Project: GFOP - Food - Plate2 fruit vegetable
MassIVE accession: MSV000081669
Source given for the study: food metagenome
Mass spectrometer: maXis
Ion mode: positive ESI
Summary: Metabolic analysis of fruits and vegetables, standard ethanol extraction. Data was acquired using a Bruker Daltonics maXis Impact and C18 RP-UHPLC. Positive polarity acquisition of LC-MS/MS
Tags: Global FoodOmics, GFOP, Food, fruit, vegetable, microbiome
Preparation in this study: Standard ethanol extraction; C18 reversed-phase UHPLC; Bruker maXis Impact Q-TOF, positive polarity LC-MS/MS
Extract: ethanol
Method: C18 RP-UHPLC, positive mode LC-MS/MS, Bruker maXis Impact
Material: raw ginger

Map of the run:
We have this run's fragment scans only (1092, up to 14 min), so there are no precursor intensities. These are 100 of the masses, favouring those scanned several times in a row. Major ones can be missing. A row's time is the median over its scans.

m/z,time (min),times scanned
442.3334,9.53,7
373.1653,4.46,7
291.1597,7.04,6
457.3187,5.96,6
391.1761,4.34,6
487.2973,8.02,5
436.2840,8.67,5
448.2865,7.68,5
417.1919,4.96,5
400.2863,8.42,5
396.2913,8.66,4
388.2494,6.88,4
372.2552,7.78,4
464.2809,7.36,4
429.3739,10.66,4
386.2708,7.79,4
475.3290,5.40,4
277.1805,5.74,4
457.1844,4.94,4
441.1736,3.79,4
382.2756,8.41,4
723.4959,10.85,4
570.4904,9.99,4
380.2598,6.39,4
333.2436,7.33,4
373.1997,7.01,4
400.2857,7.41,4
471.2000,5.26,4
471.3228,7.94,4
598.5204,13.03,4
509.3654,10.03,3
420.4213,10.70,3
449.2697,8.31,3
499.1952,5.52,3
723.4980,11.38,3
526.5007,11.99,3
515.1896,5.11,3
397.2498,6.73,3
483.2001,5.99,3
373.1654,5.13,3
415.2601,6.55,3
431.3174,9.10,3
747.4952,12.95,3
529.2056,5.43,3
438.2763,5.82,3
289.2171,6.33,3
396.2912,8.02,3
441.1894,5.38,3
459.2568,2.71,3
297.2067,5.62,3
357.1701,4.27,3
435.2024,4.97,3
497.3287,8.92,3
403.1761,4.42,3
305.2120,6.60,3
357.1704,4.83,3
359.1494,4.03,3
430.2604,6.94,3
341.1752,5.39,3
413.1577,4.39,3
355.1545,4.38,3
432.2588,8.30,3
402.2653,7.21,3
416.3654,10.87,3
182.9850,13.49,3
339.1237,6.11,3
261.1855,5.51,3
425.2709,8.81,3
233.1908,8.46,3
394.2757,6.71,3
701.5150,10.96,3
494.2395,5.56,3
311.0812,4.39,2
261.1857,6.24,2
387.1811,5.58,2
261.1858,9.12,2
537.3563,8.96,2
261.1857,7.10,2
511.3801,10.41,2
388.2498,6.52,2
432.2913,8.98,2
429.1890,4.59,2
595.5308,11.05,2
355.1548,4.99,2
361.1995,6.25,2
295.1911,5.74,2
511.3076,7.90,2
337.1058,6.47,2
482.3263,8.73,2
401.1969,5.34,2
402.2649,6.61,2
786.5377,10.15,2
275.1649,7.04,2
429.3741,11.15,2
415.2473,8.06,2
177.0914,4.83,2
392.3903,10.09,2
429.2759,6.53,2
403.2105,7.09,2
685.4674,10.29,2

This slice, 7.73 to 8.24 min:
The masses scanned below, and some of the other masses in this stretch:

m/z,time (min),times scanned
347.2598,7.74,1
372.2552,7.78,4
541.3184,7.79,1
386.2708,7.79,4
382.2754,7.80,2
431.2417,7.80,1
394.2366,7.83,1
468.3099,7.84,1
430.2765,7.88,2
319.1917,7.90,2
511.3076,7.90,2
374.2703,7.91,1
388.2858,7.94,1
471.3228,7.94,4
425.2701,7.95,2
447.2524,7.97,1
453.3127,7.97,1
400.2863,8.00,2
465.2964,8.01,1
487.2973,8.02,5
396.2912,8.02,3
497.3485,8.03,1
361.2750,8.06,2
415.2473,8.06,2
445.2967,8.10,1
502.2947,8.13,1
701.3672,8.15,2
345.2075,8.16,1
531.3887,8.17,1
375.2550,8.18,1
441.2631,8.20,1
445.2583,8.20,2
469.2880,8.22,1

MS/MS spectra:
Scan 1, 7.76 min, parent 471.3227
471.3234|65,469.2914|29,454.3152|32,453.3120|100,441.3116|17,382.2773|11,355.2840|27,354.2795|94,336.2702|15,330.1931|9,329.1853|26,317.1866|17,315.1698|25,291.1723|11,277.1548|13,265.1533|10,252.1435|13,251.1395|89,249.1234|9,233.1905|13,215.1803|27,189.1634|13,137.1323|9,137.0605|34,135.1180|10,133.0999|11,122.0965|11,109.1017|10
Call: Best formula C28H42N2O4 as [M+H]+; not identified further.
Annotated peaks:
m/z 109.1017 C8H13+
m/z 122.0965 C8H12N+
m/z 135.1180 C10H15+
m/z 137.1323 C10H17+
m/z 189.1634 C14H21+
m/z 215.1803 C16H23+
m/z 233.1905 C16H25O+
m/z 249.1234 C13H17N2O3+
m/z 251.1395 C13H19N2O3+
m/z 277.1548 C15H21N2O3+ loss of C13H22O
m/z 291.1723 C16H23N2O3+ loss of C12H20O
m/z 315.1698 C18H23N2O3+ loss of C10H20O
m/z 317.1866 C18H25N2O3+ loss of C10H18O
m/z 336.2702 C24H34N+ loss of C4H9NO4
m/z 354.2795 C24H36NO+ loss of C4H7NO3
m/z 441.3116 C27H41N2O3+ loss of CH2O
m/z 453.3120 C28H41N2O3+ loss of H2O
m/z 471.3234 precursor

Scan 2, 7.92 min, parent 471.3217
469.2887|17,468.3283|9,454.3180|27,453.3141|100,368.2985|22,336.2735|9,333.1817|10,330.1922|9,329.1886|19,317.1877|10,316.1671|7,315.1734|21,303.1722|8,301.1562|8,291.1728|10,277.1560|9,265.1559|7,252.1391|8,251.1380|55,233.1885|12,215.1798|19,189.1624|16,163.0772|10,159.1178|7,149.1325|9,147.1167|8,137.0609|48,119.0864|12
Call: Fragments with one fitting formula: 159.1178 C12H15+, 149.1325 C11H17+, 147.1167 C11H15+, 119.0864 C9H11+.

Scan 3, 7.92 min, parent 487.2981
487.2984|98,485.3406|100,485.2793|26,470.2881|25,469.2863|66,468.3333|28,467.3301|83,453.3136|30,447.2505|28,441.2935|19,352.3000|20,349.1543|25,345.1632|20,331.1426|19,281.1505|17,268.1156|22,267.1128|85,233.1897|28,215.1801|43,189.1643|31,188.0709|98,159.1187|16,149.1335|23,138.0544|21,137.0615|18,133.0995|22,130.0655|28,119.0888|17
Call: Best ion formula, uncertain: C31H39N2O3+. This scan alone may not settle the call.

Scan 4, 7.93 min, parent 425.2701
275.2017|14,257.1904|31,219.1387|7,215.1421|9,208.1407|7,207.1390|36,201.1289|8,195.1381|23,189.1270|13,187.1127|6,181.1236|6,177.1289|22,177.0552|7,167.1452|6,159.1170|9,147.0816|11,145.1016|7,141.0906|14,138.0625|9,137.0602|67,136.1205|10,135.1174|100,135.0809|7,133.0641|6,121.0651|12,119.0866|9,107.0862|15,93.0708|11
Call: C27H37O4+; most likely C27H36O4 as [M+H]+. No structure assigned.
Annotated peaks:
m/z 93.0708 C7H9+
m/z 107.0862 C8H11+
m/z 119.0866 C9H11+
m/z 121.0651 C8H9O+
m/z 135.0809 C9H11O+
m/z 135.1174 C10H15+
m/z 141.0906 C8H13O2+
m/z 145.1016 C11H13+
m/z 147.0816 C10H11O+
m/z 159.1170 C12H15+
m/z 177.0552 C10H9O3+
m/z 181.1236 C11H17O2+
m/z 187.1127 C13H15O+
m/z 189.1270 C13H17O+
m/z 195.1381 C12H19O2+
m/z 201.1289 C14H17O+
m/z 207.1390 C13H19O2+
m/z 219.1387 C14H19O2+
m/z 257.1904 C18H25O+ loss of C9H12O3
m/z 275.2017 C18H27O2+ loss of C9H10O2

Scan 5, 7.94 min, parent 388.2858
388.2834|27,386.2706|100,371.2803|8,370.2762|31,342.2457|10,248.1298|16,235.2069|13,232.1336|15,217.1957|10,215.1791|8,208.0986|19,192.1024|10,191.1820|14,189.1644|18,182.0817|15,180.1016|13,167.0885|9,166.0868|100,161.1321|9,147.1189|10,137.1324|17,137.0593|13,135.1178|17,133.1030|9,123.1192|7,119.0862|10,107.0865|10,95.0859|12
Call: C24H38NO3+; most likely C24H37NO3 as [M+H]+. No structure assigned.
Annotated peaks:
m/z 95.0859 C7H11+
m/z 107.0865 C8H11+
m/z 119.0862 C9H11+
m/z 135.1178 C10H15+
m/z 137.1324 C10H17+
m/z 161.1321 C12H17+
m/z 166.0868 C9H12NO2+
m/z 180.1016 C10H14NO2+
m/z 182.0817 C9H12NO3+
m/z 189.1644 C14H21+ loss of C10H17NO3
m/z 192.1024 C11H14NO2+ loss of C13H24O
m/z 215.1791 C16H23+ loss of C8H15NO3
m/z 217.1957 C16H25+ loss of C8H13NO3
m/z 232.1336 C14H18NO2+ loss of C10H20O
m/z 235.2069 C16H27O+ loss of C8H11NO2
m/z 248.1298 C14H18NO3+ loss of C10H20
m/z 370.2762 C24H36NO2+ loss of H2O
m/z 388.2834 precursor

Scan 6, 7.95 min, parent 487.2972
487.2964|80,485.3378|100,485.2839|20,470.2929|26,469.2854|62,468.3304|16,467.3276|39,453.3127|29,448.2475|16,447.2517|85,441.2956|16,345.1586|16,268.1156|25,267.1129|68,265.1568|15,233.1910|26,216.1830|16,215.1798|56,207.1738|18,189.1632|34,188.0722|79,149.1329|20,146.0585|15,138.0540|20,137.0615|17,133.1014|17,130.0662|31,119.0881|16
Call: Best ion formula, uncertain: C31H39N2O3+. This scan alone may not settle the call.

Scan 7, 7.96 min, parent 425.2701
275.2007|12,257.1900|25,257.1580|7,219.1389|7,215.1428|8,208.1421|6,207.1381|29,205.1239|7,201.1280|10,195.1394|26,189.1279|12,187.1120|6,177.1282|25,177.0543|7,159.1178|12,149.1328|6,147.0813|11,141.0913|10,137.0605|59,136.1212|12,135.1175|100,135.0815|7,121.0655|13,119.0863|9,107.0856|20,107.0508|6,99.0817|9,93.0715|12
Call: C27H37O4+; most likely C27H36O4 as [M+H]+. No structure assigned.
Annotated peaks:
m/z 107.0856 C8H11+
m/z 119.0863 C9H11+
m/z 121.0655 C8H9O+
m/z 135.0815 C9H11O+
m/z 135.1175 C10H15+
m/z 141.0913 C8H13O2+
m/z 147.0813 C10H11O+
m/z 149.1328 C11H17+
m/z 159.1178 C12H15+
m/z 177.0543 C10H9O3+
m/z 177.1282 C12H17O+
m/z 187.1120 C13H15O+
m/z 189.1279 C13H17O+
m/z 195.1394 C12H19O2+
m/z 201.1280 C14H17O+
m/z 205.1239 C13H17O2+
m/z 207.1381 C13H19O2+
m/z 215.1428 C15H19O+
m/z 219.1389 C14H19O2+
m/z 257.1900 C18H25O+ loss of C9H12O3
m/z 275.2007 C18H27O2+ loss of C9H10O2

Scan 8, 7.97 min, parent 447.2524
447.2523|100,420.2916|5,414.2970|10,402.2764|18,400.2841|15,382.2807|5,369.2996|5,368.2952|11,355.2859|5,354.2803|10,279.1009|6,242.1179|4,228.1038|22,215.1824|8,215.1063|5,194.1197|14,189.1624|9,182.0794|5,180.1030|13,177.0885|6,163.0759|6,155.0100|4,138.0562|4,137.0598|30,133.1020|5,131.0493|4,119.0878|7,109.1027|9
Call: Comes out with scan 4, and together they fit one molecule, C27H36O4, as [M+H]+ there and [M+Na]+ here. That would make the ion C27H36NaO4+.

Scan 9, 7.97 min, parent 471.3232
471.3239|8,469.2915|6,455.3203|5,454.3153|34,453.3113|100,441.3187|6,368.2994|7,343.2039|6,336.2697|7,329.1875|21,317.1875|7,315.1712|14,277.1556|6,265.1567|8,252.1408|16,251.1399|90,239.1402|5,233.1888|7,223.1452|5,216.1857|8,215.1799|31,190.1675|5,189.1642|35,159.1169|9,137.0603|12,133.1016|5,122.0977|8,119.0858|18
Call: Best ion formula, uncertain: C28H43N2O4+.
Annotated peaks:
m/z 119.0858 C9H11+
m/z 122.0977 C8H12N+
m/z 133.1016 C10H13+
m/z 159.1169 C12H15+
m/z 189.1642 C14H21+
m/z 215.1799 C16H23+
m/z 223.1452 C12H19N2O2+
m/z 239.1402 C12H19N2O3+
m/z 251.1399 C13H19N2O3+
m/z 277.1556 C15H21N2O3+ loss of C13H22O
m/z 315.1712 C18H23N2O3+ loss of C10H20O
m/z 317.1875 C18H25N2O3+ loss of C10H18O
m/z 329.1875 C19H25N2O3+ loss of C9H18O
m/z 336.2697 C24H34N+ loss of C4H9NO4
m/z 343.2039 C20H27N2O3+ loss of C8H16O
m/z 453.3113 C28H41N2O3+ loss of H2O
m/z 471.3239 precursor

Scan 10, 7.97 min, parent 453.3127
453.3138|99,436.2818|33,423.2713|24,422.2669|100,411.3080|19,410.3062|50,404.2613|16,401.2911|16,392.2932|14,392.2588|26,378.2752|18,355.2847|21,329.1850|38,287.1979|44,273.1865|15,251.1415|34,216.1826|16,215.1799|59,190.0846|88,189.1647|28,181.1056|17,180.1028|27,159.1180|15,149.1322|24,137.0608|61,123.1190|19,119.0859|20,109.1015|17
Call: Best ion formula, uncertain: C28H41N2O3+. Another ion of the same compound would help confirm this.

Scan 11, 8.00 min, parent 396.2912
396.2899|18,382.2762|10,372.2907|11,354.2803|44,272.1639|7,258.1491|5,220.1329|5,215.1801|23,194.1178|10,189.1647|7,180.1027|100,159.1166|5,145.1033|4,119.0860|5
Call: Best ion formula, uncertain: C26H38NO2+.
Annotated peaks:
m/z 119.0860 C9H11+
m/z 159.1166 C12H15+
m/z 180.1027 C10H14NO2+
m/z 189.1647 C14H21+
m/z 194.1178 C11H16NO2+
m/z 215.1801 C16H23+ loss of C10H15NO2
m/z 220.1329 C13H18NO2+ loss of C13H20
m/z 258.1491 C16H20NO2+ loss of C10H18
m/z 354.2803 C24H36NO+ loss of C2H2O
m/z 382.2762 C25H36NO2+ loss of CH2
m/z 396.2899 precursor

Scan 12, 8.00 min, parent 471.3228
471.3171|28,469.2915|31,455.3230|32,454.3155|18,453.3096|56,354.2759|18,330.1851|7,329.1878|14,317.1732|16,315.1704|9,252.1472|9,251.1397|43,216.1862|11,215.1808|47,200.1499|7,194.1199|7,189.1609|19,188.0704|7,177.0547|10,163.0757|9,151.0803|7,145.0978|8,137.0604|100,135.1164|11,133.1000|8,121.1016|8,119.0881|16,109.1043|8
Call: Best ion formula, uncertain: C28H43N2O4+.
Possible structures for C28H42N2O4 [M+H]+ (probability):
CCOC(=O)c1cnn(CC(=O)C2CCC3C4CCC5CC(C)(O)CCC5(C)C4CCC23C)c1 14%
not listed 86%
Annotated peaks:
m/z 121.1016 C9H13+
m/z 135.1164 C10H15+
m/z 145.0978 C6H13N2O2+
m/z 163.0757 C10H11O2+
m/z 177.0547 C10H9O3+
m/z 188.0704 C11H10NO2+
m/z 189.1609 C9H21N2O2+
m/z 215.1808 C16H23+
m/z 251.1397 C13H19N2O3+
m/z 315.1704 C18H23N2O3+ loss of C10H20O
m/z 329.1878 C19H25N2O3+ loss of C9H18O

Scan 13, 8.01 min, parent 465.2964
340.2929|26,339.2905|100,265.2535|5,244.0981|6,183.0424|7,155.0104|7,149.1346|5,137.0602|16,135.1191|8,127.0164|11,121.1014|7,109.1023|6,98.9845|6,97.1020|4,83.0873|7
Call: C23H46O7P+; most likely C23H45O7P as [M+H]+. No structure assigned.
Possible structures for C23H45O7P [M+H]+ (probability):
CCCCCCCCC=CCCCCCCCC(=O)OCC(O)COP(=O)(O)OCC 48%
CCCCCCCCC=CCCCCCCCC(=O)OCC(O)COP(=O)(OC)OC 19%
not listed 33%
Annotated peaks:
m/z 97.1020 C7H13+
m/z 98.9845 H4O4P+
m/z 109.1023 C8H13+
m/z 121.1014 C9H13+
m/z 127.0164 C2H8O4P+
m/z 155.0104 C3H8O5P+
m/z 183.0424 C5H12O5P+
m/z 265.2535 C18H33O+
m/z 339.2905 C21H39O3+ loss of C2H7O4P

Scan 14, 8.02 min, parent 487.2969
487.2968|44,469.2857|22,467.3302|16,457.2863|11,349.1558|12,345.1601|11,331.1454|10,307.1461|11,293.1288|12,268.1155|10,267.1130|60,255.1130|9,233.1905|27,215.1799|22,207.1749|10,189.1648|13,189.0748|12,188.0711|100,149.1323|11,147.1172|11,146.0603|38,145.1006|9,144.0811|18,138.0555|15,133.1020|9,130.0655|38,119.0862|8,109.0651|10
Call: Best ion formula, uncertain: C31H39N2O3+.
Annotated peaks:
m/z 109.0651 C7H9O+
m/z 119.0862 C9H11+
m/z 130.0655 C9H8N+
m/z 133.1020 C10H13+
m/z 138.0555 C7H8NO2+
m/z 144.0811 C10H10N+
m/z 145.1006 C11H13+
m/z 146.0603 C9H8NO+
m/z 147.1172 C11H15+
m/z 149.1323 C11H17+
m/z 188.0711 C11H10NO2+
m/z 189.1648 C14H21+
m/z 207.1749 C14H23O+
m/z 215.1799 C16H23+
m/z 233.1905 C16H25O+
m/z 255.1130 C15H15N2O2+
m/z 267.1130 C16H15N2O2+
m/z 293.1288 C18H17N2O2+ loss of C13H22O
m/z 307.1461 C19H19N2O2+ loss of C12H20O
m/z 331.1454 C21H19N2O2+ loss of C10H20O
m/z 345.1601 C22H21N2O2+ loss of C9H18O
m/z 349.1558 C21H21N2O3+ loss of C10H18
m/z 457.2863 C30H37N2O2+ loss of CH2O
m/z 469.2857 C31H37N2O2+ loss of H2O
m/z 487.2968 precursor

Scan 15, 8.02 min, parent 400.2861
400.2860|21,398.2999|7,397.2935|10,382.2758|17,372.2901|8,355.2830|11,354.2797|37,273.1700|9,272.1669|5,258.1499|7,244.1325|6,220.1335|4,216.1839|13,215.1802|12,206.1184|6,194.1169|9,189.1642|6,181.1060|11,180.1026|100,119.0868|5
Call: Best ion formula, uncertain: C25H38NO3+.
Annotated peaks:
m/z 119.0868 C9H11+
m/z 180.1026 C10H14NO2+
m/z 189.1642 C14H21+
m/z 206.1184 C12H16NO2+ loss of C13H22O
m/z 215.1802 C16H23+ loss of C9H15NO3
m/z 220.1335 C13H18NO2+ loss of C12H20O
m/z 258.1499 C16H20NO2+ loss of C9H18O
m/z 354.2797 C24H36NO+ loss of CH2O2
m/z 372.2901 C24H38NO2+ loss of CO
m/z 382.2758 C25H36NO2+ loss of H2O
m/z 400.2860 precursor

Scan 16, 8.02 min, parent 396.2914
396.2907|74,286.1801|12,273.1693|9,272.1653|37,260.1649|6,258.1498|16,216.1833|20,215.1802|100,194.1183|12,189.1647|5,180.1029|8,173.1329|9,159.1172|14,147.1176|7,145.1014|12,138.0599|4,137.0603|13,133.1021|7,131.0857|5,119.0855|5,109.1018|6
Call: Best ion formula, uncertain: C26H38NO2+.
Annotated peaks:
m/z 109.1018 C8H13+
m/z 119.0855 C9H11+
m/z 131.0857 C10H11+
m/z 133.1021 C10H13+
m/z 145.1014 C11H13+
m/z 147.1176 C11H15+
m/z 159.1172 C12H15+
m/z 173.1329 C13H17+
m/z 180.1029 C10H14NO2+
m/z 189.1647 C14H21+
m/z 194.1183 C11H16NO2+
m/z 215.1802 C16H23+ loss of C10H15NO2
m/z 258.1498 C16H20NO2+ loss of C10H18
m/z 260.1649 C16H22NO2+ loss of C10H16
m/z 272.1653 C17H22NO2+ loss of C9H16
m/z 286.1801 C18H24NO2+ loss of C8H14
m/z 396.2907 precursor

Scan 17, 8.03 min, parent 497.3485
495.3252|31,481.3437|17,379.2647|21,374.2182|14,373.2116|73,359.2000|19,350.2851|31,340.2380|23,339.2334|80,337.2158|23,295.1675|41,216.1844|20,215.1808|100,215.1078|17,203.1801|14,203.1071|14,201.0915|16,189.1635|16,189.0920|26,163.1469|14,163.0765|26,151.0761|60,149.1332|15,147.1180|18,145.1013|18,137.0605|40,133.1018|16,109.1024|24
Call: Fragments with one fitting formula: 151.0761 C9H11O2+, 149.1332 C11H17+, 145.1013 C11H13+, 133.1018 C10H13+.

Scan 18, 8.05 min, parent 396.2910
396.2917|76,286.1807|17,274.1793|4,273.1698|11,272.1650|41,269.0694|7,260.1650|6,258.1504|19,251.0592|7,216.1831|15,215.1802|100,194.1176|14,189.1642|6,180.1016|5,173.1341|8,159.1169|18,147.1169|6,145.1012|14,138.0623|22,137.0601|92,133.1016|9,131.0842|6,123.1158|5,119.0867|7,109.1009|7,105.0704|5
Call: Best ion formula, uncertain: C26H38NO2+.
Annotated peaks:
m/z 105.0704 C8H9+
m/z 109.1009 C8H13+
m/z 119.0867 C9H11+
m/z 133.1016 C10H13+
m/z 145.1012 C11H13+
m/z 147.1169 C11H15+
m/z 159.1169 C12H15+
m/z 180.1016 C10H14NO2+
m/z 189.1642 C14H21+
m/z 194.1176 C11H16NO2+
m/z 215.1802 C16H23+ loss of C10H15NO2
m/z 258.1504 C16H20NO2+ loss of C10H18
m/z 260.1650 C16H22NO2+ loss of C10H16
m/z 272.1650 C17H22NO2+ loss of C9H16
m/z 286.1807 C18H24NO2+ loss of C8H14
m/z 396.2917 precursor

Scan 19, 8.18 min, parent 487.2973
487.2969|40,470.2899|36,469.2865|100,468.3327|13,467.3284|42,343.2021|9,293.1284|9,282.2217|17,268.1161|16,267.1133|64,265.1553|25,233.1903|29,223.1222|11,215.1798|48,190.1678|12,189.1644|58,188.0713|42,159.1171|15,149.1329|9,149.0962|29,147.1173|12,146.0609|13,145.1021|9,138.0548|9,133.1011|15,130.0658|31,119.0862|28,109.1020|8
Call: Best ion formula, uncertain: C31H39N2O3+. This scan alone may not settle the call.
Annotated peaks:
m/z 109.1020 C8H13+
m/z 119.0862 C9H11+
m/z 130.0658 C9H8N+
m/z 133.1011 C10H13+
m/z 138.0548 C7H8NO2+
m/z 145.1021 C11H13+
m/z 146.0609 C9H8NO+
m/z 147.1173 C11H15+
m/z 149.0962 C10H13O+
m/z 149.1329 C11H17+
m/z 159.1171 C12H15+
m/z 188.0713 C11H10NO2+
m/z 189.1644 C14H21+
m/z 215.1798 C16H23+
m/z 233.1903 C16H25O+
m/z 265.1553 C14H21N2O3+
m/z 267.1133 C16H15N2O2+
m/z 282.2217 C20H28N+
m/z 293.1284 C18H17N2O2+ loss of C13H22O
m/z 343.2021 C20H27N2O3+ loss of C11H12
m/z 469.2865 C31H37N2O2+ loss of H2O
m/z 487.2969 precursor

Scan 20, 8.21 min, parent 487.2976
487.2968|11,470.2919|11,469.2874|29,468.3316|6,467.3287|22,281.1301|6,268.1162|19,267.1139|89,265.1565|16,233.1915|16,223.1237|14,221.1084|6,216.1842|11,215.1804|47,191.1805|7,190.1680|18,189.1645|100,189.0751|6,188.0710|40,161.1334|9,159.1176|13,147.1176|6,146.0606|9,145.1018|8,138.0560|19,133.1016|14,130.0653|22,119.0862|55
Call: Best ion formula, uncertain: C31H39N2O3+. This scan alone may not settle the call.
Annotated peaks:
m/z 119.0862 C9H11+
m/z 130.0653 C9H8N+
m/z 133.1016 C10H13+
m/z 138.0560 C7H8NO2+
m/z 145.1018 C11H13+
m/z 146.0606 C9H8NO+
m/z 147.1176 C11H15+
m/z 159.1176 C12H15+
m/z 161.1334 C12H17+
m/z 188.0710 C11H10NO2+
m/z 189.1645 C14H21+
m/z 191.1805 C14H23+
m/z 215.1804 C16H23+
m/z 221.1084 C15H13N2+
m/z 223.1237 C15H15N2+
m/z 233.1915 C16H25O+
m/z 265.1565 C14H21N2O3+
m/z 267.1139 C16H15N2O2+
m/z 281.1301 C17H17N2O2+
m/z 469.2874 C31H37N2O2+ loss of H2O
m/z 487.2968 precursor

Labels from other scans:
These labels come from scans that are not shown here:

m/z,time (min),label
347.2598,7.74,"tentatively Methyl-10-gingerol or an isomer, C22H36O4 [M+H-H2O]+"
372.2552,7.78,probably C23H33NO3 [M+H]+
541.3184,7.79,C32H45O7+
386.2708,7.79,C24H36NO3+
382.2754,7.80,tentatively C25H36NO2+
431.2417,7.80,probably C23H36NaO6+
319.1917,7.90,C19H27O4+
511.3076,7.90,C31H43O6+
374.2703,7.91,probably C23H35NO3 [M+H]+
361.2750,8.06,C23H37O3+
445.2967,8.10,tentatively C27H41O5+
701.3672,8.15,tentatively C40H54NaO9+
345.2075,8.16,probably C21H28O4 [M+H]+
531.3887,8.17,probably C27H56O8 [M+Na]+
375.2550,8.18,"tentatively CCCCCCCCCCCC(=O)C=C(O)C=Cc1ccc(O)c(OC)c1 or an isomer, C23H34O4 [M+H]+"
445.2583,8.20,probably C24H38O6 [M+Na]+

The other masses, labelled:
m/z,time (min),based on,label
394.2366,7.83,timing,probably [M+Na]+ of the molecule that gives 372.2552 (C23H33NO3)
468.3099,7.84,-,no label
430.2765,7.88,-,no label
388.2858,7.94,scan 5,probably C24H37NO3 [M+H]+
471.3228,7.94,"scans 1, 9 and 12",probably C28H42N2O4 [M+H]+
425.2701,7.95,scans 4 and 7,probably C27H36O4 [M+H]+
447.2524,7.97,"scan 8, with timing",probably [M+Na]+ of the molecule that gives 425.2701 (C27H36O4)
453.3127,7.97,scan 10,tentatively C28H41N2O3+
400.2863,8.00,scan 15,tentatively C25H38NO3+
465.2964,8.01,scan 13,probably C23H45O7P [M+H]+
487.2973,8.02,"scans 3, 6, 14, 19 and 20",tentatively C31H39N2O3+
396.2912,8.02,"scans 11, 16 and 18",tentatively C26H38NO2+
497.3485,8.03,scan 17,no label
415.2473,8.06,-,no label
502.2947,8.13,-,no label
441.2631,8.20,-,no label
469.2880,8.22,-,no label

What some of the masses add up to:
- At 7.78 min, 2 masses probably come from one molecule, C23H33NO3: 372.2552 [M+H]+ and 394.2366 [M+Na]+.
- At 7.95 min, 2 masses probably come from one molecule, C27H36O4: 425.2701 [M+H]+ and 447.2524 [M+Na]+.